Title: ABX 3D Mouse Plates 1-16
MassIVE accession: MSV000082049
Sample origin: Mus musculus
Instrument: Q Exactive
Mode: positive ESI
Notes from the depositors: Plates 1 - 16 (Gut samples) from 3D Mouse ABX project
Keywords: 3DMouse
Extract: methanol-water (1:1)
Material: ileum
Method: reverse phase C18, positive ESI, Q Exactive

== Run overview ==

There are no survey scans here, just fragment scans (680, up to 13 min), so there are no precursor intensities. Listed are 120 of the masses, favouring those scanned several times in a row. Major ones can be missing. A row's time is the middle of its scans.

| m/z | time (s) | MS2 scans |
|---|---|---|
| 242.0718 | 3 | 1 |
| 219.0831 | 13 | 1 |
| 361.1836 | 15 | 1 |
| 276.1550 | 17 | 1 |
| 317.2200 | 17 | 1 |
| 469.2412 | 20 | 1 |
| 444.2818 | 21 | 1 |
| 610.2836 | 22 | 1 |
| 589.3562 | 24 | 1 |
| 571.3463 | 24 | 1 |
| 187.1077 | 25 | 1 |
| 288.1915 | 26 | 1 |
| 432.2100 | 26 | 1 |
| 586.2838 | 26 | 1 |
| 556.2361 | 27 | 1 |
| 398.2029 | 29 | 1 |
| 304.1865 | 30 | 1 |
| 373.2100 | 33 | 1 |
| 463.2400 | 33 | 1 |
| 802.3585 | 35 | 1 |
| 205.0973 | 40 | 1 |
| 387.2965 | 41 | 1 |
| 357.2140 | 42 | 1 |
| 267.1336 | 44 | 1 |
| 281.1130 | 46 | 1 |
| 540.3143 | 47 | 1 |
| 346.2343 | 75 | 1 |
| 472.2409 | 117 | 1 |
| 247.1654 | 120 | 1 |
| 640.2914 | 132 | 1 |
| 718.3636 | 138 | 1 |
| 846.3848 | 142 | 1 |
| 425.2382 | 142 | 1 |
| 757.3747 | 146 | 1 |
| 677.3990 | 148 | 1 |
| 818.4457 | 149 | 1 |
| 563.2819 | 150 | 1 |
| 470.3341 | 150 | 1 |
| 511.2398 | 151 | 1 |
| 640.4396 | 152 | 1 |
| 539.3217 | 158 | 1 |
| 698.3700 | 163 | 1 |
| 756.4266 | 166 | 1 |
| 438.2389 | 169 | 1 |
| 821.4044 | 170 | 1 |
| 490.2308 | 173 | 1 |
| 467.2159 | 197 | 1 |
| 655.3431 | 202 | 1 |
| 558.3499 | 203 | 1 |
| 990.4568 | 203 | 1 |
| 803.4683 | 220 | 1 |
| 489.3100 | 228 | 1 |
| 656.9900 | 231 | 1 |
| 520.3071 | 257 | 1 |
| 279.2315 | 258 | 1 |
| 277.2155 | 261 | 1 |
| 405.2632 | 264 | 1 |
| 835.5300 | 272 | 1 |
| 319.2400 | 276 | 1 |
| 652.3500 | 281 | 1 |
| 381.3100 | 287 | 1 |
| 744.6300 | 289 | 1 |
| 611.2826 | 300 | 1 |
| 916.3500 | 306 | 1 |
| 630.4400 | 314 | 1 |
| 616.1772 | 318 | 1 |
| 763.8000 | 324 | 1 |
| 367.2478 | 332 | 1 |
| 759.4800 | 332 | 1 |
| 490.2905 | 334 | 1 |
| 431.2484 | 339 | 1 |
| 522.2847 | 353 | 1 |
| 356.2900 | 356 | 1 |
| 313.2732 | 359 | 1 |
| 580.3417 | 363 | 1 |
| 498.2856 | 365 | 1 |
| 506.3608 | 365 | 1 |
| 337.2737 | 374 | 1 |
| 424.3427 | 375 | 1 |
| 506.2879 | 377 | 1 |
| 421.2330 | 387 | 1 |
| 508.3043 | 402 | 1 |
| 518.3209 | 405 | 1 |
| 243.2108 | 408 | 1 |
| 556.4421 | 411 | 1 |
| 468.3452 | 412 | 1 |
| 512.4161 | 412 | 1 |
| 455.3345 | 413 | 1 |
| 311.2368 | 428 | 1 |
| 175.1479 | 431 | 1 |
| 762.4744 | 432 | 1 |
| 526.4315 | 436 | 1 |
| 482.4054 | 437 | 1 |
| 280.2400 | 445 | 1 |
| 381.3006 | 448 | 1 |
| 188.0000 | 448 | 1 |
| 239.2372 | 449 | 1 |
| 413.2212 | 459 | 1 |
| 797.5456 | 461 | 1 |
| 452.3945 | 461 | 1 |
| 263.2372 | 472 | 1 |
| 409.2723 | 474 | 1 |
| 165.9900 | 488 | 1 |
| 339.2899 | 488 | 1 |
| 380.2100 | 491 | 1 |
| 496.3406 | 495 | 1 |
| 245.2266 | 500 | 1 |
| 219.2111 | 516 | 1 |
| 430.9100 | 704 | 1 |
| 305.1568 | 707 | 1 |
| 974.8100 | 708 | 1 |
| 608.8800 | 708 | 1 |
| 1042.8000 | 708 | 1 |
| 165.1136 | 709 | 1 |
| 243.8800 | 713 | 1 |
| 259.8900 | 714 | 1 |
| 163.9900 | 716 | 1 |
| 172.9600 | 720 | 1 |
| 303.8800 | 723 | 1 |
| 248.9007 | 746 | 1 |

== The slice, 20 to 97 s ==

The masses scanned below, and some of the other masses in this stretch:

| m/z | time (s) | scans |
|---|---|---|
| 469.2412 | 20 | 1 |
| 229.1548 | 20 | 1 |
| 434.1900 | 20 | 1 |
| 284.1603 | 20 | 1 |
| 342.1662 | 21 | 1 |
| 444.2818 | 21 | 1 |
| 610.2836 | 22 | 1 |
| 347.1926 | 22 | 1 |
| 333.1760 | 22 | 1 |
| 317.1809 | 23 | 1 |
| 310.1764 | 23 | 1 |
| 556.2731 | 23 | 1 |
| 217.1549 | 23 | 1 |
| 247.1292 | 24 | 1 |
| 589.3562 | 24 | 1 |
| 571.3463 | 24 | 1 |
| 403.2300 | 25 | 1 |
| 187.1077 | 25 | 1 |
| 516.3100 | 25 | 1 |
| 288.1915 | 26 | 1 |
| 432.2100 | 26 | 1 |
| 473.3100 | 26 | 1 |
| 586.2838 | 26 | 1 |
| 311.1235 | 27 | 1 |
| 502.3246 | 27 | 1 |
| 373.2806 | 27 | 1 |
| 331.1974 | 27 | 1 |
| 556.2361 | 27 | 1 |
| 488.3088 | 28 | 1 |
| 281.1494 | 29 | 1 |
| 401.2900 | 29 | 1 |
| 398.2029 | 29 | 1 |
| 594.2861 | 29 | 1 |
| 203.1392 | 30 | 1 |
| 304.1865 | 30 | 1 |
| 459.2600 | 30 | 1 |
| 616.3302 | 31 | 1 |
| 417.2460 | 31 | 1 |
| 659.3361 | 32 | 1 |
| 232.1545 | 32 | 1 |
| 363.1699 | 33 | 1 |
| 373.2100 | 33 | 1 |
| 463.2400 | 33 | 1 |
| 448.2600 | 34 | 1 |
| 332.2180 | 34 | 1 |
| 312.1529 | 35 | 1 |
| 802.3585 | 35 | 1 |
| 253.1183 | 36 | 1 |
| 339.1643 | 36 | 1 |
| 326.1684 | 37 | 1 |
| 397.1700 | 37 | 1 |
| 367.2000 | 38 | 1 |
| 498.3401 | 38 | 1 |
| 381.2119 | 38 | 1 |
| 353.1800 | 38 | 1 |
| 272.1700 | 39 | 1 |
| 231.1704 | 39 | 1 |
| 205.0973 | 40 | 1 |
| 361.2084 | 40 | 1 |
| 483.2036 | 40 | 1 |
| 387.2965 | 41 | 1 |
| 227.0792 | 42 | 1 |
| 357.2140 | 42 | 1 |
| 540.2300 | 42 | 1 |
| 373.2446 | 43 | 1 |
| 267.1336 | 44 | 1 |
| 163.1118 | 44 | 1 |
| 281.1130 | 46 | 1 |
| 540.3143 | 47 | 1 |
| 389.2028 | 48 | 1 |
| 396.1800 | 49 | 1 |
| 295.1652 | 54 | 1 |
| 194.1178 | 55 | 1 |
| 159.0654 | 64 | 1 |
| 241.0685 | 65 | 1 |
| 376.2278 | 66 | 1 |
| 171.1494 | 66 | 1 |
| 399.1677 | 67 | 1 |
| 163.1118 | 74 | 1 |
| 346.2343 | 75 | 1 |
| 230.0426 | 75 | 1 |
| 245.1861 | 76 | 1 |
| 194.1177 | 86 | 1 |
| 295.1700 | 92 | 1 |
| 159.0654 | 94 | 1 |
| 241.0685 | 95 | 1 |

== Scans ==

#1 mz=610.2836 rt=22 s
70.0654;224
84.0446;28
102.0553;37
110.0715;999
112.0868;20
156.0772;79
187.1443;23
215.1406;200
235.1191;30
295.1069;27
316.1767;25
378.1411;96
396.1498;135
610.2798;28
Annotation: Likely formula C26H39N7O10 ([M+H]+, ion C26H40N7O10+). Confidence 0.95.
Peak assignments:
  610.2798 precursor
  396.1498 C13H24N4O10+•
  156.0772 C6H10N3O2+
  110.0715 C5H8N3+
  70.0654 C4H8N+
Chance of each structure for C26H39N7O10 [M+H]+:
  CC(C)C(NC(=O)C1CCCN1C(=O)C(Cc1cnc[nH]1)NC(=O)C(CCC(=O)O)NC(=O)C(N)CCC(=O)O)C(=O)O (in silico), p=0.20
  not listed, p=0.80

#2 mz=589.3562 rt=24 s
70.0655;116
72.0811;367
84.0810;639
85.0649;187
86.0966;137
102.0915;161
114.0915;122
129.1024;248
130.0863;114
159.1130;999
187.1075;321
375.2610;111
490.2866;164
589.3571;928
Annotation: Composition C26H49N6O9+; not identified further. This ion alone may not settle the call. Confidence 0.92.
Peak assignments:
  589.3571 precursor
  490.2866 C21H40N5O8+ (loss of C5H9NO)
  375.2610 C17H35N4O5+
  187.1075 C8H15N2O3+
  159.1130 C7H15N2O2+
  130.0863 C6H12NO2+
  129.1024 C6H13N2O+
  114.0915 C6H12NO+
  102.0915 C5H12NO+
  86.0966 C5H12N+
  85.0649 C5H9O+
  84.0810 C5H10N+
  72.0811 C4H10N+
  70.0655 C4H8N+

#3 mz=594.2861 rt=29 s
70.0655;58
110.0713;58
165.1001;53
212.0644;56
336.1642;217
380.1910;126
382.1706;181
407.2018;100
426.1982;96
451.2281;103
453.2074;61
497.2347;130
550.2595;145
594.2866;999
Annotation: Likely formula C24H41N7O9 ([M+Na]+, ion C24H41N7NaO9+). Confidence 0.90.
Peak assignments:
  594.2866 precursor
  550.2595 C22H37N7NaO8+ (loss of C2H4O)
  453.2074 C17H30N6NaO7+
  451.2281 C18H32N6NaO6+
  382.1706 C14H25N5NaO6+
  212.0644 C6H11N3NaO4+
  165.1001 C7H14N2NaO+
  110.0713 C5H8N3+
  70.0655 C4H8N+

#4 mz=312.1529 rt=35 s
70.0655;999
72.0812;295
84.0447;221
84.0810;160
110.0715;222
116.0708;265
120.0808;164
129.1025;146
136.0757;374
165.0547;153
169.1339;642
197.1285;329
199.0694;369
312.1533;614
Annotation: Likely formula C12H23N3O5 ([M+Na]+, ion C12H23N3NaO5+). This ion alone may not settle the call. Confidence 0.92.
Peak assignments:
  312.1533 precursor
  199.0694 C6H12N2NaO4+
  197.1285 C10H17N2O2+
  169.1339 C9H17N2O+
  165.0547 C9H9O3+
  136.0757 C8H10NO+
  129.1025 C6H13N2O+
  120.0808 C8H10N+
  116.0708 C5H10NO2+
  110.0715 C5H8N3+
  84.0810 C5H10N+
  84.0447 C4H6NO+
  72.0812 C4H10N+
  70.0655 C4H8N+

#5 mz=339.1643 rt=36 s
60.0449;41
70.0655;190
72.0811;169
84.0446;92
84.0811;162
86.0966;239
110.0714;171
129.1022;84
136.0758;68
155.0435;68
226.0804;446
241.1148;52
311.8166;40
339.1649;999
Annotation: Best ion formula, uncertain: C13H24N4NaO5+. Confidence 0.53.
Peak assignments:
  339.1649 precursor
  226.0804 C7H13N3NaO4+
  155.0435 C4H8N2NaO3+
  136.0758 C8H10NO+
  129.1022 C6H13N2O+
  110.0714 C5H8N3+
  86.0966 C5H12N+
  84.0811 C5H10N+
  84.0446 C4H6NO+
  72.0811 C4H10N+
  70.0655 C4H8N+
  60.0449 C2H6NO+

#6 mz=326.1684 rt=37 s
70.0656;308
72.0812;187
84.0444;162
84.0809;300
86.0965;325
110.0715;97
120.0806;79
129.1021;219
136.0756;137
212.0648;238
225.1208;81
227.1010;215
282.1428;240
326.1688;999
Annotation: Best ion formula, uncertain: C13H25N3NaO5+. Confidence 0.80.
Peak assignments:
  326.1688 precursor
  282.1428 C11H21N3NaO4+ (loss of C2H4O)
  227.1010 C8H16N2NaO4+ (loss of C5H9NO)
  225.1208 C9H18N2NaO3+
  212.0648 C6H11N3NaO4+
  136.0756 C8H10NO+
  129.1021 C6H13N2O+
  120.0806 C8H10N+
  110.0715 C5H8N3+
  86.0965 C5H12N+
  84.0809 C5H10N+
  84.0444 C4H6NO+
  72.0812 C4H10N+
  70.0656 C4H8N+

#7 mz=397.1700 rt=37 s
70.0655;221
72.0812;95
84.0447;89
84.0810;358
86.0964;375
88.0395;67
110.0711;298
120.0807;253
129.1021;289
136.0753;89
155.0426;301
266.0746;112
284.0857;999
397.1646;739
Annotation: By mass alone: 120.0807 C8H10N+, 110.0711 C5H8N3+, 88.0395 C3H6NO2+, 86.0964 C5H12N+, 84.0810 C5H10N+, 84.0447 C4H6NO+, 72.0812 C4H10N+, 70.0655 C4H8N+. Possible markers: 120.0807 (phenylalanine immonium), 110.0711 (histidine immonium), 86.0964 (leucine or isoleucine immonium).

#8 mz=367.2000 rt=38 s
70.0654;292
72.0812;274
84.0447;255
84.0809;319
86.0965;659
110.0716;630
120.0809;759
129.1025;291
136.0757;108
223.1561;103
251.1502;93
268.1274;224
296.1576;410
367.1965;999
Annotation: By mass alone: 136.0757 C8H10NO+, 129.1025 C6H13N2O+, 120.0809 C8H10N+, 110.0716 C5H8N3+, 86.0965 C5H12N+, 84.0809 C5H10N+, 84.0447 C4H6NO+, 72.0812 C4H10N+, 70.0654 C4H8N+. Possible markers: 120.0809 (phenylalanine immonium), 110.0716 (histidine immonium), 86.0965 (leucine or isoleucine immonium).

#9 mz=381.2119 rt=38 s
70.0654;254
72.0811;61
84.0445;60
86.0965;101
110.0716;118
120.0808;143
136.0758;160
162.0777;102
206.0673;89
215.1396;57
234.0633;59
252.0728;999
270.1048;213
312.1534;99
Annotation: Best ion formula, uncertain: C16H30N4NaO5+. This scan alone may not settle the call. Confidence 0.61.
Peak assignments:
  312.1534 C12H23N3NaO5+ (loss of C4H7N)
  252.0728 C9H13N2NaO5+•
  215.1396 C10H19N2O3+
  136.0758 C8H10NO+
  120.0808 C8H10N+
  110.0716 C5H8N3+
  86.0965 C5H12N+
  84.0445 C4H6NO+
  72.0811 C4H10N+
  70.0654 C4H8N+

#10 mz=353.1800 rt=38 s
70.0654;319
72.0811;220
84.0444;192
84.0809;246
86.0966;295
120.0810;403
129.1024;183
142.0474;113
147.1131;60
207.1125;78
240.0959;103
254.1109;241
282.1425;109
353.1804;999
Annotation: By mass alone: 147.1131 C6H15N2O2+, 129.1024 C6H13N2O+, 120.0810 C8H10N+, 86.0966 C5H12N+, 84.0809 C5H10N+, 84.0444 C4H6NO+, 72.0811 C4H10N+, 70.0654 C4H8N+. Possible markers: 120.0810 (phenylalanine immonium), 86.0966 (leucine or isoleucine immonium), 84.0809 (lysine or pipecolate immonium).

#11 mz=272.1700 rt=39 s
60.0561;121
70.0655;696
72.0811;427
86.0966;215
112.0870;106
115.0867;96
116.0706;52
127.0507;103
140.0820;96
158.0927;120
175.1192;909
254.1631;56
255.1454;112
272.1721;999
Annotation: By mass alone: 158.0927 C6H12N3O2+, 140.0820 C6H10N3O+, 115.0867 C5H11N2O+, 112.0870 C5H10N3+, 86.0966 C5H12N+, 72.0811 C4H10N+, 70.0655 C4H8N+. Possible markers: 86.0966 (leucine or isoleucine immonium), 70.0655 (proline immonium).

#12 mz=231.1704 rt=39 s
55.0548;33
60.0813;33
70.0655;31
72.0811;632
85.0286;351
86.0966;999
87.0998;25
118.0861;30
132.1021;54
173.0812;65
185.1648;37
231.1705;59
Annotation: Likely formula C11H22N2O3 ([M+H]+, ion C11H23N2O3+). Confidence 0.97.
Peak assignments:
  231.1705 precursor
  132.1021 C6H14NO2+ (loss of C5H9NO)
  86.0966 C5H12N+
  85.0286 C4H5O2+
  72.0811 C4H10N+
Chance of each structure for C11H22N2O3 [M+H]+:
  Valylleucine, CC(C)CC(NC(=O)C(N)C(C)C)C(=O)O, p=0.18
  ValylIsoleucine, CCC(C)C(NC(=O)C(N)C(C)C)C(=O)O, p=0.08
  not listed, p=0.74

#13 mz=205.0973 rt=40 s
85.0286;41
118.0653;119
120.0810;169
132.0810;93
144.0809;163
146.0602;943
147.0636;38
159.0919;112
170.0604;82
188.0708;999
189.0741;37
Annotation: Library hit: Tryptophan; C11H12N2O2; [M+H]+; c1cccc2[nH]cc(CC(N)C(=O)O)c12. Ambiguous: O=C(O)CNCc1c[nH]c2ccccc12 fits too.
Peak assignments:
  188.0708 C11H10NO2+ (loss of NH3)
  170.0604 C11H8NO+ (loss of H2O + NH3)
  159.0919 C10H11N2+ (loss of CH2O2)
  146.0602 C9H8NO+ (loss of C2H5NO)
  144.0809 C10H10N+ (loss of CH3NO2)
  132.0810 C9H10N+ (loss of C2H3NO2)
  118.0653 C8H8N+ (loss of C3H5NO2)

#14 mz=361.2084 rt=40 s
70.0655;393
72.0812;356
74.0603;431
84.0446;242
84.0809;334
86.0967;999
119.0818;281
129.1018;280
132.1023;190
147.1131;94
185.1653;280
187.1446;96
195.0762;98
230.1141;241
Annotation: Best ion formula, uncertain: C15H29N4O6+. Confidence 0.56.
Peak assignments:
  230.1141 C9H16N3O4+
  195.0762 C9H11N2O3+
  187.1446 C9H19N2O2+
  185.1653 C10H21N2O+
  147.1131 C6H15N2O2+
  132.1023 C6H14NO2+
  129.1018 C6H13N2O+
  119.0818 C4H11N2O2+
  86.0967 C5H12N+
  84.0809 C5H10N+
  84.0446 C4H6NO+
  74.0603 C3H8NO+
  72.0812 C4H10N+
  70.0655 C4H8N+

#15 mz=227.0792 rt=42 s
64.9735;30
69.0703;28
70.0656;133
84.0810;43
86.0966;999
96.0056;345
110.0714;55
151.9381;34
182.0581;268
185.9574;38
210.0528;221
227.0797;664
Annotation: Elutes with scan 13, and together they fit one molecule, C11H12N2O2, as [M+H]+ there and [M+Na]+ here. That would make the ion C11H12N2NaO2+.

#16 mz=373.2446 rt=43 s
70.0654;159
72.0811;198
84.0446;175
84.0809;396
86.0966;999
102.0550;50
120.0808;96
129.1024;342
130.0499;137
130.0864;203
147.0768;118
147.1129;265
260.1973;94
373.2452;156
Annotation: Tentatively Ile-Ile-Gln, CCC(C)C(N)C(=O)NC(C(=O)NC(CCC(N)=O)C(=O)O)C(C)CC or a related isomer (C17H32N4O5, [M+H]+). Confidence 0.52.
Peak assignments:
  373.2452 precursor
  260.1973 C12H26N3O3+
  147.1129 C6H15N2O2+
  147.0768 C5H11N2O3+
  130.0864 C6H12NO2+
  130.0499 C5H8NO3+
  129.1024 C6H13N2O+
  120.0808 C8H10N+
  102.0550 C4H8NO2+
  86.0966 C5H12N+
  84.0809 C5H10N+
  84.0446 C4H6NO+
  72.0811 C4H10N+
  70.0654 C4H8N+
Chance of each structure for C17H32N4O5 [M+H]+:
  Ile-Ile-Gln, CCC(C)C(N)C(=O)NC(C(=O)NC(CCC(N)=O)C(=O)O)C(C)CC, p=0.16
  Ile-Leu-Gln, CCC(C)C(N)C(=O)NC(CC(C)C)C(=O)NC(CCC(N)=O)C(=O)O, p=0.05
  Leu-Ile-Gln, CCC(C)C(NC(=O)C(N)CC(C)C)C(=O)NC(CCC(N)=O)C(=O)O, p=0.04
  Leu-Leu-Gln, CC(C)CC(N)C(=O)NC(CC(C)C)C(=O)NC(CCC(N)=O)C(=O)O, p=0.04
  not listed, p=0.71

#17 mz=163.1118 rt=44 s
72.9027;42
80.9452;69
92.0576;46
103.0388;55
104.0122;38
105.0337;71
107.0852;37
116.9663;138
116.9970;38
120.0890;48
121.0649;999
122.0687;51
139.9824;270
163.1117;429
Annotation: Likely formula C11H14O ([M+H]+, ion C11H15O+). Confidence 0.89.
Peak assignments:
  163.1117 precursor
  121.0649 C8H9O+ (loss of C3H6)
  105.0337 C7H5O+ (loss of C4H10)
Chance of each structure for C11H14O [M+H]+:
  4'-Isopropylacetophenone, CC(=O)c1ccc(C(C)C)cc1, p=0.44
  not listed, p=0.56

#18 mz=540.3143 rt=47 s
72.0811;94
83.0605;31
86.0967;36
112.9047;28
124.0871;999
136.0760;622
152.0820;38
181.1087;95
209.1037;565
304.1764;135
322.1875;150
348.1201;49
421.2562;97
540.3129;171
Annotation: Likely formula C24H41N7O7 ([M+H]+, ion C24H42N7O7+). Confidence 0.84. Likely class: Polypeptides. This scan alone may not settle the call.
Peak assignments:
  540.3129 precursor
  421.2562 C20H33N6O4+
  209.1037 C9H13N4O2+
  181.1087 C8H13N4O+
  136.0760 C8H10NO+
  124.0871 C6H10N3+
  72.0811 C4H10N+

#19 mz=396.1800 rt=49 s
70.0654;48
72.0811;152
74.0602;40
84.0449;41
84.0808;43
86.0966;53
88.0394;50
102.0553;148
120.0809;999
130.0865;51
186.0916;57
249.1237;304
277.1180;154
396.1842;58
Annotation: Best ion formula, uncertain: C15H30N3O7S+. This ion alone may not settle the call. Confidence 0.54.
Peak assignments:
  396.1842 precursor
  277.1180 C14H17N2O4+
  249.1237 C13H17N2O3+
  186.0916 C12H12NO+
  130.0865 C6H12NO2+
  120.0809 C8H10N+
  102.0553 C4H8NO2+
  88.0394 C3H6NO2+
  86.0966 C5H12N+
  84.0808 C5H10N+
  84.0449 C4H6NO+
  74.0602 C3H8NO+
  72.0811 C4H10N+
  70.0654 C4H8N+

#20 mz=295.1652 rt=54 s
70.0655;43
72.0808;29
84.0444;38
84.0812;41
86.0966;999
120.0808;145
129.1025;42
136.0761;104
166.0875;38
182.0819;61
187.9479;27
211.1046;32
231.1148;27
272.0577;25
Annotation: Tentatively H-Leu-Tyr-OH, CC(C)CC(N)C(=O)NC(Cc1ccc(O)cc1)C(=O)O or a related isomer (C15H22N2O4, [M+H]+). Confidence 0.55. Likely class: Carboxylic acids and derivatives.
Peak assignments:
  182.0819 C9H12NO3+
  136.0761 C8H10NO+
  129.1025 C6H13N2O+
  120.0808 C8H10N+
  86.0966 C5H12N+
  84.0812 C5H10N+
  70.0655 C4H8N+

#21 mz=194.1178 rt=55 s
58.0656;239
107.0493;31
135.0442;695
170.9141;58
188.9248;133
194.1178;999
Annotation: Tentatively (4-carboxyphenyl)methyl-trimethylazanium, C[N+](C)(C)Cc1ccc(C(=O)O)cc1 or a related isomer (C11H16NO2, [M]+). Confidence 0.52.
Peak assignments:
  194.1178 precursor
  135.0442 C8H7O2+ (loss of C3H9N)
  107.0493 C7H7O+ (loss of C4H9NO)
  58.0656 C3H8N+
Chance of each structure for C11H16NO2 [M]+:
  (4-carboxyphenyl)methyl-trimethylazanium, C[N+](C)(C)Cc1ccc(C(=O)O)cc1, p=0.43
  (3-carboxyphenyl)methyl-trimethylazanium, C[N+](C)(C)Cc1cccc(C(=O)O)c1, p=0.03
  not listed, p=0.54

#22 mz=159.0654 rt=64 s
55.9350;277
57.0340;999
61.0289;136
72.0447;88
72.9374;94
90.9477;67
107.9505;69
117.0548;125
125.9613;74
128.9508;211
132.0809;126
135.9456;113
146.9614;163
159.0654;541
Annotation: Best ion formula, uncertain: C7H11O4+. Possibly formed in the source. Confidence 0.74.
Peak assignments:
  159.0654 precursor
  117.0548 C5H9O3+ (loss of C2H2O)
  61.0289 C2H5O2+ (loss of C5H6O2)
  57.0340 C3H5O+

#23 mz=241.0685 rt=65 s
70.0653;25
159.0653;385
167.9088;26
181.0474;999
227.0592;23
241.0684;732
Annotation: [M+Na]+ of C9H14O6, probably triacetin, CC(=O)OCC(COC(C)=O)OC(C)=O. Confidence 0.78. Likely class: Glycerolipids.
Peak assignments:
  241.0684 precursor
  181.0474 C7H10NaO4+ (loss of C2H4O2)
  159.0653 C7H11O4+ (loss of C2H3NaO2)
Chance of each structure for C9H14O6 [M+Na]+:
  triacetin, CC(=O)OCC(COC(C)=O)OC(C)=O, p=0.78
  not listed, p=0.22

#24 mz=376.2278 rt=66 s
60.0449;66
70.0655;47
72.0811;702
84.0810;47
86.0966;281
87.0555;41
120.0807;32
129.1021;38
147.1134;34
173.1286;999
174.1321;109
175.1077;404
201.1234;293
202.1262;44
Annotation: Best ion formula, uncertain: C16H31N4O6+. What was isolated is the M+1 isotope of that ion. Confidence 0.61.

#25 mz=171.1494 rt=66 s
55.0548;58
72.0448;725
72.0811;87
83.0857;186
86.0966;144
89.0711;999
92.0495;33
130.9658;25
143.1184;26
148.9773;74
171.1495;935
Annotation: Likely formula C9H18N2O ([M+H]+, ion C9H19N2O+). Confidence 0.89.
Peak assignments:
  171.1495 precursor
  89.0711 C3H9N2O+ (loss of C6H10)
  86.0966 C5H12N+ (loss of C4H7NO)
  83.0857 C6H11+ (loss of C3H8N2O)
  72.0811 C4H10N+ (loss of C5H9NO)
  72.0448 C3H6NO+ (loss of C6H13N)
  55.0548 C4H7+
Chance of each structure for C9H18N2O [M+H]+:
  3-Cyclohexyl-1,1-dimethylurea, CN(C)C(=O)NC1CCCCC1, p=0.28
  not listed, p=0.72

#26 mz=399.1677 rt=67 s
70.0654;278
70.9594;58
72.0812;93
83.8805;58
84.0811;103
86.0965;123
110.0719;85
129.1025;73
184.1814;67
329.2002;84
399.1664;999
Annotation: Likely formula C15H28N4O5S ([M+Na]+, ion C15H28N4NaO5S+). This ion alone may not settle the call. Confidence 0.80.
Peak assignments:
  399.1664 precursor
  184.1814 C10H22N3+
  129.1025 C6H13N2O+
  110.0719 C5H8N3+
  86.0965 C5H12N+
  84.0811 C5H10N+
  72.0812 C4H10N+
  70.0654 C4H8N+

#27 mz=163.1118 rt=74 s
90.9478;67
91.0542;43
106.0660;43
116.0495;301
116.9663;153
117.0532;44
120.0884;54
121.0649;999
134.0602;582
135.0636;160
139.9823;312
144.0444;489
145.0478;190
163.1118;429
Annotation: Likely formula C11H14O ([M+H]+, ion C11H15O+).

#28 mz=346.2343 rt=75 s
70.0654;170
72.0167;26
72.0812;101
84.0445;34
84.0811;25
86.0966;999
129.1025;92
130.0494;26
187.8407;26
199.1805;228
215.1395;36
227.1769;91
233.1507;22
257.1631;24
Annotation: Tentatively Leu-Leu-Thr, CC(C)CC(N)C(=O)NC(CC(C)C)C(=O)NC(C(=O)O)C(C)O or a related isomer (C16H31N3O5, [M+H]+). Confidence 0.50.
Peak assignments:
  199.1805 C11H23N2O+
  129.1025 C6H13N2O+
  86.0966 C5H12N+
  72.0812 C4H10N+
  70.0654 C4H8N+

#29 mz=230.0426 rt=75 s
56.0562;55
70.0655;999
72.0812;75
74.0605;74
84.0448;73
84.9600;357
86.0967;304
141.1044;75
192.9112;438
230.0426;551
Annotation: Reads as inorganic or metal-containing ion. This scan alone may not settle the call. Confidence 0.78.

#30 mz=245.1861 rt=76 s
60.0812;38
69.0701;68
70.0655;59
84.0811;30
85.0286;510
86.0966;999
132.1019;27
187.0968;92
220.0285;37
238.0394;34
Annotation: Tentatively Leucylleucine, CC(C)CC(N)C(=O)NC(CC(C)C)C(=O)O or a related isomer (C12H24N2O3, [M+H]+). Confidence 0.54. Likely class: Carboxylic acids and derivatives.
Peak assignments:
  86.0966 C5H12N+
  85.0286 C4H5O2+
  70.0655 C4H8N+
  69.0701 C5H9+

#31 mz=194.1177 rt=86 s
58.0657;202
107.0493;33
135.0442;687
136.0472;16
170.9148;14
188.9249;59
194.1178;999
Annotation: [M]+ of C11H16NO2; best candidate, uncertain: (4-carboxyphenyl)methyl-trimethylazanium, C[N+](C)(C)Cc1ccc(C(=O)O)cc1. Confidence 0.58.
Peak assignments:
  194.1178 precursor
  135.0442 C8H7O2+ (loss of C3H9N)
  107.0493 C7H7O+ (loss of C4H9NO)
  58.0657 C3H8N+
Chance of each structure for C11H16NO2 [M]+:
  (4-carboxyphenyl)methyl-trimethylazanium, C[N+](C)(C)Cc1ccc(C(=O)O)cc1, p=0.58
  (3-carboxyphenyl)methyl-trimethylazanium, C[N+](C)(C)Cc1cccc(C(=O)O)c1, p=0.06
  not listed, p=0.36

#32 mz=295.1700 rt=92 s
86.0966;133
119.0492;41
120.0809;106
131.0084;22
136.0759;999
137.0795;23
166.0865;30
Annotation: By mass alone: 120.0809 C8H10N+, 86.0966 C5H12N+.

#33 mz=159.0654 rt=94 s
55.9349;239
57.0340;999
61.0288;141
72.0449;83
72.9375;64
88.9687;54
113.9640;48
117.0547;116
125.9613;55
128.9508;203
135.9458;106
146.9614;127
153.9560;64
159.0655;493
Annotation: Best ion formula, uncertain: C7H11O4+. Possibly formed in the source. Confidence 0.74.
Peak assignments:
  159.0655 precursor
  117.0547 C5H9O3+ (loss of C2H2O)
  61.0288 C2H5O2+ (loss of C5H6O2)
  57.0340 C3H5O+

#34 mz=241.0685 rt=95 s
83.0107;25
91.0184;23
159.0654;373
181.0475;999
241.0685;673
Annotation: [M+Na]+ of C9H14O6; best candidate, uncertain: triacetin, CC(=O)OCC(COC(C)=O)OC(C)=O. Confidence 0.69.
Peak assignments:
  241.0685 precursor
  181.0475 C7H10NaO4+ (loss of C2H4O2)
  159.0654 C7H11O4+ (loss of C2H3NaO2)
Chance of each structure for C9H14O6 [M+Na]+:
  triacetin, CC(=O)OCC(COC(C)=O)OC(C)=O, p=0.69
  not listed, p=0.31

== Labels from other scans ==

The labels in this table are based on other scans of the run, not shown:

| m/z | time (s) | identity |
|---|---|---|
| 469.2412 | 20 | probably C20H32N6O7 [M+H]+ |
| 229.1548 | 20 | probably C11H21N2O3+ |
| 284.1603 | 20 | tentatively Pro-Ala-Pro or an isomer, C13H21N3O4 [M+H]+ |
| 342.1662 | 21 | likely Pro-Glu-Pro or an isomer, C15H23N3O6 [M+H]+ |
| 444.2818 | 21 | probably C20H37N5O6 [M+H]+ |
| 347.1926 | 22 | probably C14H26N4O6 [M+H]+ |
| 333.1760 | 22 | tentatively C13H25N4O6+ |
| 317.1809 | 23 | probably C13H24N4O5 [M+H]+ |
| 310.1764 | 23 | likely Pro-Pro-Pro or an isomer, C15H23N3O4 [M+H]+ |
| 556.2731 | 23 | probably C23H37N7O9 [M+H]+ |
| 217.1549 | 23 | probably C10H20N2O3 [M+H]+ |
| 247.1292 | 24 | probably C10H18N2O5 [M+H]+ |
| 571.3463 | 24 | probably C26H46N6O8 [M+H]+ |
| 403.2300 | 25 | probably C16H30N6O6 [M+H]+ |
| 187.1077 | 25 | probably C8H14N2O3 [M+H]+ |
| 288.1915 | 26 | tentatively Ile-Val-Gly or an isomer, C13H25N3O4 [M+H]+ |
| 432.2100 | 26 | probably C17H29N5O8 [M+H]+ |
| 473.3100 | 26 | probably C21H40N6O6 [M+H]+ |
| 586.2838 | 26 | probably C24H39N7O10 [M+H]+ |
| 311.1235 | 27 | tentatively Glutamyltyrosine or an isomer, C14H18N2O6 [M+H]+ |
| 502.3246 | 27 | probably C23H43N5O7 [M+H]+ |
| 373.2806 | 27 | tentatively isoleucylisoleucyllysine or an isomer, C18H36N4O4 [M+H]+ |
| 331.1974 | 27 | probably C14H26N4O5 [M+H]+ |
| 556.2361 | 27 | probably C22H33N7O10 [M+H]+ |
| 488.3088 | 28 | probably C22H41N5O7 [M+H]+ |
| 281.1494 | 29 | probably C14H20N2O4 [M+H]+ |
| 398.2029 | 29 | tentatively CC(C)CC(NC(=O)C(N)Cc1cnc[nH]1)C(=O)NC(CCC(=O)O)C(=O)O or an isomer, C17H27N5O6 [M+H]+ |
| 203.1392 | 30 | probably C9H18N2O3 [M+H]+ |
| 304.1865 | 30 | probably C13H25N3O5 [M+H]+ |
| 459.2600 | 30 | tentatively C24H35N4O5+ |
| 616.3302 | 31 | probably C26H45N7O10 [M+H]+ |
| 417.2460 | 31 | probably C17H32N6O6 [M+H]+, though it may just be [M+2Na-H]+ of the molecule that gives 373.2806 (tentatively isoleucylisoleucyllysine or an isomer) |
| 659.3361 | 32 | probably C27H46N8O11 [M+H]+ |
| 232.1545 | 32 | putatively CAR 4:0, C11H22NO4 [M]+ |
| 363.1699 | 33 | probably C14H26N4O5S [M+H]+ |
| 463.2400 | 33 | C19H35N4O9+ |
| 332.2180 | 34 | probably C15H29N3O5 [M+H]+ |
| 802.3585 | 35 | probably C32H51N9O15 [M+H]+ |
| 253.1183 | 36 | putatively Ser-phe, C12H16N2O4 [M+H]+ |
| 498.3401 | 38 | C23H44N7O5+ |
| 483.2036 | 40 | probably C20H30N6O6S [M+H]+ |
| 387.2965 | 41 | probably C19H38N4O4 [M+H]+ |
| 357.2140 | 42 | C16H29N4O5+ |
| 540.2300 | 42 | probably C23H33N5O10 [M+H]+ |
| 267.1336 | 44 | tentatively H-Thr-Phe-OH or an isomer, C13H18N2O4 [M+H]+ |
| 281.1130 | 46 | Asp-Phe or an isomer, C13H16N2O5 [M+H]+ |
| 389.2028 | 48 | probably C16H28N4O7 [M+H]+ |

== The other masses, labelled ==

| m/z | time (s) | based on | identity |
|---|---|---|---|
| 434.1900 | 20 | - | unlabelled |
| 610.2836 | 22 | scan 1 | probably C26H39N7O10 [M+H]+ |
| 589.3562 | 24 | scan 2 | probably C26H49N6O9+ |
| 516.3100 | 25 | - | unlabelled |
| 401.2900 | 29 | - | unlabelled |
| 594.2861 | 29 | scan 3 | probably C24H41N7O9 [M+Na]+ |
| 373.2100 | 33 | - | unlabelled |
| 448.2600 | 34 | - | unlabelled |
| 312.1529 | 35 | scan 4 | probably C12H23N3O5 [M+Na]+ |
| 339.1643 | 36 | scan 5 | tentatively C13H24N4NaO5+ |
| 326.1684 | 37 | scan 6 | tentatively C13H25N3NaO5+ |
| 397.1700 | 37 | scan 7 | unlabelled |
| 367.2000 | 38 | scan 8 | unlabelled |
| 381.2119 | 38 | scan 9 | tentatively C16H30N4NaO5+ |
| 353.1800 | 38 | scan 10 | unlabelled |
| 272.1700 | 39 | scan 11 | unlabelled |
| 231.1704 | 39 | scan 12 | probably C11H22N2O3 [M+H]+ |
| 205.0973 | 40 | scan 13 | putatively Tryptophan or an isomer, C11H12N2O2 [M+H]+ |
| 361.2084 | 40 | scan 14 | tentatively C15H29N4O6+ |
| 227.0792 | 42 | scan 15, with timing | probably [M+Na]+ of the molecule that gives 205.0973 (putatively Tryptophan or an isomer) |
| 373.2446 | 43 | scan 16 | tentatively Ile-Ile-Gln or an isomer, C17H32N4O5 [M+H]+ |
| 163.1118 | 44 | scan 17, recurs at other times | probably C11H14O [M+H]+ (perhaps background, or a peak's tail) |
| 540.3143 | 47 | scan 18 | probably C24H41N7O7 [M+H]+ |
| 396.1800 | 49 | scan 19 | tentatively C15H30N3O7S+ |
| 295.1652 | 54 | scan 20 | tentatively H-Leu-Tyr-OH or an isomer, C15H22N2O4 [M+H]+ |
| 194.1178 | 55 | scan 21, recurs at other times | tentatively (4-carboxyphenyl)methyl-trimethylazanium or an isomer, C11H16NO2 [M]+, usually a lab contaminant (perhaps background, or a peak's tail) |
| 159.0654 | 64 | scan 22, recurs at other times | tentatively C7H11O4+ (perhaps background, or a peak's tail) |
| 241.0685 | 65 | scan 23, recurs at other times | likely triacetin, C9H14O6 [M+Na]+ (perhaps background, or a peak's tail) |
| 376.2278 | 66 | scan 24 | perhaps an isotope peak of C16H31N4O6+ |
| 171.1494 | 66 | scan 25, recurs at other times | probably C9H18N2O [M+H]+ (perhaps background, or a peak's tail) |
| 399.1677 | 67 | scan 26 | probably C15H28N4O5S [M+Na]+ |
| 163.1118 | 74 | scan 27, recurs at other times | probably C11H14O [M+H]+ (perhaps background, or a peak's tail) |
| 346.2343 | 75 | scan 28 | tentatively Leu-Leu-Thr or an isomer, C16H31N3O5 [M+H]+ |
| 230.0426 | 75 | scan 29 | probably an inorganic or metal-containing ion |
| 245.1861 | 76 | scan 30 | tentatively Leucylleucine or an isomer, C12H24N2O3 [M+H]+ |
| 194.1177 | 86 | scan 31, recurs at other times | tentatively (4-carboxyphenyl)methyl-trimethylazanium, C11H16NO2 [M]+, usually a lab contaminant (perhaps background, or a peak's tail) |
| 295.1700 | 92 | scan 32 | unlabelled |
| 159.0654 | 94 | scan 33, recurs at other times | tentatively C7H11O4+ (perhaps background, or a peak's tail) |
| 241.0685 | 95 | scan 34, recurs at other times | tentatively triacetin, C9H14O6 [M+Na]+ (perhaps background, or a peak's tail) |

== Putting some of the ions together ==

- At 40 s, 2 masses probably come from one molecule, putatively Tryptophan or an isomer (C11H12N2O2): 205.0973 [M+H]+ and 227.0792 [M+Na]+.